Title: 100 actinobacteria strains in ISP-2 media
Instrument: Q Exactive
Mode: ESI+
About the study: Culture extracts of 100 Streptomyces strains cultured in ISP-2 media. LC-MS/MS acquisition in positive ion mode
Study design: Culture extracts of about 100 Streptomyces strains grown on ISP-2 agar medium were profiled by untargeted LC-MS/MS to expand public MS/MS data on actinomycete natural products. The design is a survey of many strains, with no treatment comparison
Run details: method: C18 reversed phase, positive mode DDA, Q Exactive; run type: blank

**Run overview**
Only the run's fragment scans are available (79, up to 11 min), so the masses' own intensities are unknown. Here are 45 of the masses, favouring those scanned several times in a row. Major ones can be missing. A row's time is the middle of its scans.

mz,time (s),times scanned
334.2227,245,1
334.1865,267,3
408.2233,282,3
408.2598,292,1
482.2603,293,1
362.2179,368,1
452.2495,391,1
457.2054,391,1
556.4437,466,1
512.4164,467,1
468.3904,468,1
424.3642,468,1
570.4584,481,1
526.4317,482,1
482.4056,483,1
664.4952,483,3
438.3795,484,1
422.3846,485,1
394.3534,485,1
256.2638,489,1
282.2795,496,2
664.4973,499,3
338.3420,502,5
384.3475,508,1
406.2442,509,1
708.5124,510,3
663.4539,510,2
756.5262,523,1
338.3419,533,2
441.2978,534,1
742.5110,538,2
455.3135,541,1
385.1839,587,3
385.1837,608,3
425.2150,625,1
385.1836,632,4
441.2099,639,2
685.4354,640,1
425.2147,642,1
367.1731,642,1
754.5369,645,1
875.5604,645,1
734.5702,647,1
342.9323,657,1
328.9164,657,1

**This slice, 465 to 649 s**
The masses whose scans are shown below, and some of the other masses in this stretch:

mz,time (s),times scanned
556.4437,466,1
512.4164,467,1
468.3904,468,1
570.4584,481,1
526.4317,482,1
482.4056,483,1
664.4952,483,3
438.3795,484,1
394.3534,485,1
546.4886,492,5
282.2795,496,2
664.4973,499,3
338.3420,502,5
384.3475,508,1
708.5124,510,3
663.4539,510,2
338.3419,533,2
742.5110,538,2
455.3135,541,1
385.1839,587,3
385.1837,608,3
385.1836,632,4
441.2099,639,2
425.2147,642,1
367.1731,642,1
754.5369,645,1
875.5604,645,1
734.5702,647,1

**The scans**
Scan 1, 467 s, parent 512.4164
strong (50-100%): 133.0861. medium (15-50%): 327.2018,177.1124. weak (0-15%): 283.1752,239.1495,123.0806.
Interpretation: Likely formula C26H54O8 ([M+NH4]+, ion C26H58NO8+). (p = 0.96). Likely class: Organooxygen compounds.
Ranked candidates for C26H54O8 [M+NH4]+:
- Dodecylheptaglycol, CCCCCCCCCCCCOCCOCCOCCOCCOCCOCCOCCO 0.38
- CCCCCCCCCCC(C)OCCOCCOCCOCCOCCOCCOCCO (in silico) 0.04
- CCCCCCCC(CCCC)OCCOCCOCCOCCOCCOCCOCCO 0.04
- other 0.54
Annotated peaks:
- m/z 123.0806 C8H11O+
- m/z 133.0861 C6H13O3+
- m/z 177.1124 C8H17O4+
- m/z 239.1495 C10H23O6+
- m/z 283.1752 C12H27O7+
- m/z 327.2018 C14H31O8+

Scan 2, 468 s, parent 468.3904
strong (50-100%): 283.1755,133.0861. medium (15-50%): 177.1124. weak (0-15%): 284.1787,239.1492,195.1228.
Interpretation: Likely formula C24H50O7 ([M+NH4]+, ion C24H54NO7+). (p = 0.96).
Annotated peaks:
- m/z 195.1228 C8H19O5+
- m/z 239.1492 C10H23O6+
- m/z 283.1755 C12H27O7+

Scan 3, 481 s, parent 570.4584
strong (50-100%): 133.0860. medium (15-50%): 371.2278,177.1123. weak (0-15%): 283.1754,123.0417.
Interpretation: Likely formula C29H60O9 ([M+NH4]+, ion C29H64NO9+). (p = 0.91).
Ranked candidates for C29H60O9 [M+NH4]+:
- CCCCCCCCCCCC(C)OCCOCCOCCOCCOCCOCCOCCOCCO 0.27
- CCCCCCCCCCCCCOCCOCCOCCOCCOCCOCCOCCOCCO 0.18
- other 0.55
Annotated peaks:
- m/z 133.0860 C6H13O3+
- m/z 177.1123 C8H17O4+
- m/z 283.1754 C12H27O7+
- m/z 371.2278 C16H35O9+

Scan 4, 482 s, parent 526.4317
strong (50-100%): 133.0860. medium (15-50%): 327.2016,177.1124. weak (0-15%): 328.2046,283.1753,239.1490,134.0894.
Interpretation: Likely formula C27H56O8 ([M+NH4]+, ion C27H60NO8+). (p = 0.98).
Ranked candidates for C27H56O8 [M+NH4]+:
- CCCCCCCCCCCCCOCCOCCOCCOCCOCCOCCOCCO 0.17
- CCCCCCCCCCCC(C)OCCOCCOCCOCCOCCOCCOCCO (in silico) 0.09
- other 0.74
Annotated peaks:
- m/z 239.1490 C10H23O6+
- m/z 283.1753 C12H27O7+
- m/z 327.2016 C14H31O8+

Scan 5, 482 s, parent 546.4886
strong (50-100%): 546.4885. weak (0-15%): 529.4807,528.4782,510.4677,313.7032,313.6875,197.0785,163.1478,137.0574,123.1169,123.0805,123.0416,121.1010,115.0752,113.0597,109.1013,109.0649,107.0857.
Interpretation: Tentative composition C35H64NO3+. (p = 0.82).
Annotated peaks:
- m/z 107.0857 C8H11+
- m/z 109.0649 C7H9O+
- m/z 109.1013 C8H13+
- m/z 113.0597 C6H9O2+
- m/z 115.0752 C6H11O2+
- m/z 121.1010 C9H13+
- m/z 123.0805 C8H11O+
- m/z 123.1169 C9H15+
- m/z 163.1478 C12H19+
- m/z 510.4677 C35H60NO+ loss of 2 H2O
- m/z 528.4782 C35H62NO2+ loss of H2O
- m/z 546.4885 precursor

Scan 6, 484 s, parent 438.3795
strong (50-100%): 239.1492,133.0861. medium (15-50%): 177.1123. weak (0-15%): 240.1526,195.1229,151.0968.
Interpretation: Likely formula C23H48O6 ([M+NH4]+, ion C23H52NO6+). (p = 0.92). Likely class: Organooxygen compounds.
Ranked candidates for C23H48O6 [M+NH4]+:
- 2-[2-[2-[2-(2-tridecoxyethoxy)ethoxy]ethoxy]ethoxy]ethanol, CCCCCCCCCCCCCOCCOCCOCCOCCOCCO 0.13
- CCCCCCCCCCCC(C)OCCOCCOCCOCCOCCO (in silico) 0.12
- other 0.75
Annotated peaks:
- m/z 151.0968 C6H15O4+
- m/z 195.1229 C8H19O5+
- m/z 239.1492 C10H23O6+

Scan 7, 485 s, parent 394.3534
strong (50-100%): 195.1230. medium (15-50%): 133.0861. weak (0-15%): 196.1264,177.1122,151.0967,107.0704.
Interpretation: Likely formula C21H44O5 ([M+NH4]+, ion C21H48NO5+). (p = 0.96).
Ranked candidates for C21H44O5 [M+NH4]+:
- 2-[2-[2-(2-tridecoxyethoxy)ethoxy]ethoxy]ethanol, CCCCCCCCCCCCCOCCOCCOCCOCCO 0.43
- 2-[2-[2-(2-tridecan-7-yloxyethoxy)ethoxy]ethoxy]ethanol, CCCCCCC(CCCCCC)OCCOCCOCCOCCO 0.03
- CCCCCCCCCCCC(C)OCCOCCOCCOCCO (in silico) 0.03
- other 0.51
Annotated peaks:
- m/z 107.0704 C4H11O3+
- m/z 151.0967 C6H15O4+
- m/z 195.1230 C8H19O5+

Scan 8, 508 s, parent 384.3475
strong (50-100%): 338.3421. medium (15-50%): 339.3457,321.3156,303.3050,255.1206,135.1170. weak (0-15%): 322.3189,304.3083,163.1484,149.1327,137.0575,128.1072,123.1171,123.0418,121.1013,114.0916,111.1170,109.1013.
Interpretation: Likely formula C23H45NO3 ([M+H]+, ion C23H46NO3+). (p = 0.98).
Annotated peaks:
- m/z 109.1013 C8H13+
- m/z 111.1170 C8H15+
- m/z 114.0916 C6H12NO+
- m/z 121.1013 C9H13+
- m/z 123.1171 C9H15+
- m/z 128.1072 C7H14NO+
- m/z 135.1170 C10H15+
- m/z 149.1327 C11H17+
- m/z 163.1484 C12H19+
- m/z 303.3050 C22H39+
- m/z 321.3156 C22H41O+ loss of CH5NO2
- m/z 338.3421 C22H44NO+ loss of CH2O2

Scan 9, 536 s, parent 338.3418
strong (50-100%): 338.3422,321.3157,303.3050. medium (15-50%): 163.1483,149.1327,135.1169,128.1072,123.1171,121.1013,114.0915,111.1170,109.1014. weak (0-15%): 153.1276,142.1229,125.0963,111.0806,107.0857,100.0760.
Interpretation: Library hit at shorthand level: FA 22:1 amide | C22H43NO | [M+H]+.
Annotated peaks:
- m/z 109.1014 C8H13+
- m/z 111.1170 C8H15+
- m/z 114.0915 C6H12NO+
- m/z 121.1013 C9H13+
- m/z 123.1171 C9H15+
- m/z 128.1072 C7H14NO+
- m/z 135.1169 C10H15+
- m/z 142.1229 C8H16NO+
- m/z 149.1327 C11H17+
- m/z 153.1276 C10H17O+
- m/z 163.1483 C12H19+
- m/z 303.3050 C22H39+ loss of H2O + NH3
- m/z 321.3157 C22H41O+ loss of NH3
- m/z 338.3422 precursor

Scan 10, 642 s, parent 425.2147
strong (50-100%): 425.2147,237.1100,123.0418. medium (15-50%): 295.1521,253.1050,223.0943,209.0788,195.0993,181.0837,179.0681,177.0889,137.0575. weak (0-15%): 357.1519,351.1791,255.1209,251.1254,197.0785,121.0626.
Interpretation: Likely formula C20H34O8 ([M+Na]+, ion C20H34NaO8+). (p = 0.90).
Annotated peaks:
- m/z 121.0626 C6H10NaO+
- m/z 123.0418 C5H8NaO2+
- m/z 137.0575 C6H10NaO2+
- m/z 177.0889 C9H14NaO2+
- m/z 179.0681 C8H12NaO3+
- m/z 181.0837 C8H14NaO3+
- m/z 195.0993 C9H16NaO3+
- m/z 197.0785 C8H14NaO4+
- m/z 209.0788 C9H14NaO4+
- m/z 223.0943 C10H16NaO4+
- m/z 237.1100 C11H18NaO4+
- m/z 251.1254 C12H20NaO4+
- m/z 253.1050 C11H18NaO5+
- m/z 255.1209 C11H20NaO5+
- m/z 295.1521 C14H24NaO5+
- m/z 357.1519 C15H26NaO8+ loss of C5H8
- m/z 425.2147 precursor

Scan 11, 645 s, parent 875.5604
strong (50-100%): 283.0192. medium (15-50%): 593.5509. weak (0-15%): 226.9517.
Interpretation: Likely formula C44H85O13P ([M+Na]+, ion C44H85NaO13P+). (p = 0.98).
Annotated peaks:
- m/z 283.0192 C6H13NaO9P+

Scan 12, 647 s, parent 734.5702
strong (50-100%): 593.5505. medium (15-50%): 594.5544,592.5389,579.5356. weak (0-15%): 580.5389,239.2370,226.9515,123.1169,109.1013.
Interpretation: Lipid: PE 35:0 (C40H80NO8P, [M+H]+).
Annotated peaks:
- m/z 109.1013 C8H13+
- m/z 123.1169 C9H15+
- m/z 239.2370 C16H31O+
- m/z 579.5356 C37H71O4+
- m/z 593.5505 C38H73O4+

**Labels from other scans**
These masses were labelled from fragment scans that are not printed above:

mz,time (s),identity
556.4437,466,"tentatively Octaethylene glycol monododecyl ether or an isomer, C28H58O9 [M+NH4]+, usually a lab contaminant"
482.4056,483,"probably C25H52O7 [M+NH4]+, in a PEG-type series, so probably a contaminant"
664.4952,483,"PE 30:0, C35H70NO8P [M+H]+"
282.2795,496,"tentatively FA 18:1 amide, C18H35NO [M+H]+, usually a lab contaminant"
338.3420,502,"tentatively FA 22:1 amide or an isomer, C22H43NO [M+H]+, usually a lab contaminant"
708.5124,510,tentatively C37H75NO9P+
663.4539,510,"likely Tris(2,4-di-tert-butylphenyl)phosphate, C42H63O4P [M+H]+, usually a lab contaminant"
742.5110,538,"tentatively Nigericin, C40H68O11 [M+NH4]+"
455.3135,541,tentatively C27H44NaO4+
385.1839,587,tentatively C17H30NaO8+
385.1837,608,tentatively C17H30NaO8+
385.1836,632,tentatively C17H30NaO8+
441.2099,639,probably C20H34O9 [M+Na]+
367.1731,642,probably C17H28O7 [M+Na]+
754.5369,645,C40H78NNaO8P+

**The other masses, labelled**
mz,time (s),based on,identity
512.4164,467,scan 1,probably C26H54O8 [M+NH4]+
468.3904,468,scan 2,probably C24H50O7 [M+NH4]+
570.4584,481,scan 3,"probably C29H60O9 [M+NH4]+, in a PEG-type series, so probably a contaminant"
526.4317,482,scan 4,"probably C27H56O8 [M+NH4]+, in a PEG-type series, so probably a contaminant"
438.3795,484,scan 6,"probably C23H48O6 [M+NH4]+, in a PEG-type series, so probably a contaminant"
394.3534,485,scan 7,"probably C21H44O5 [M+NH4]+, in a PEG-type series, so probably a contaminant"
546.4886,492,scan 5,tentatively C35H64NO3+
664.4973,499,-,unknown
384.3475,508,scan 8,probably C23H45NO3 [M+H]+
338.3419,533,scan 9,"putatively FA 22:1 amide, C22H43NO [M+H]+, usually a lab contaminant"
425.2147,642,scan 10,probably C20H34O8 [M+Na]+
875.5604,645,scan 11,probably C44H85O13P [M+Na]+
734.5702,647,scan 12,"PE 35:0, C40H80NO8P [M+H]+"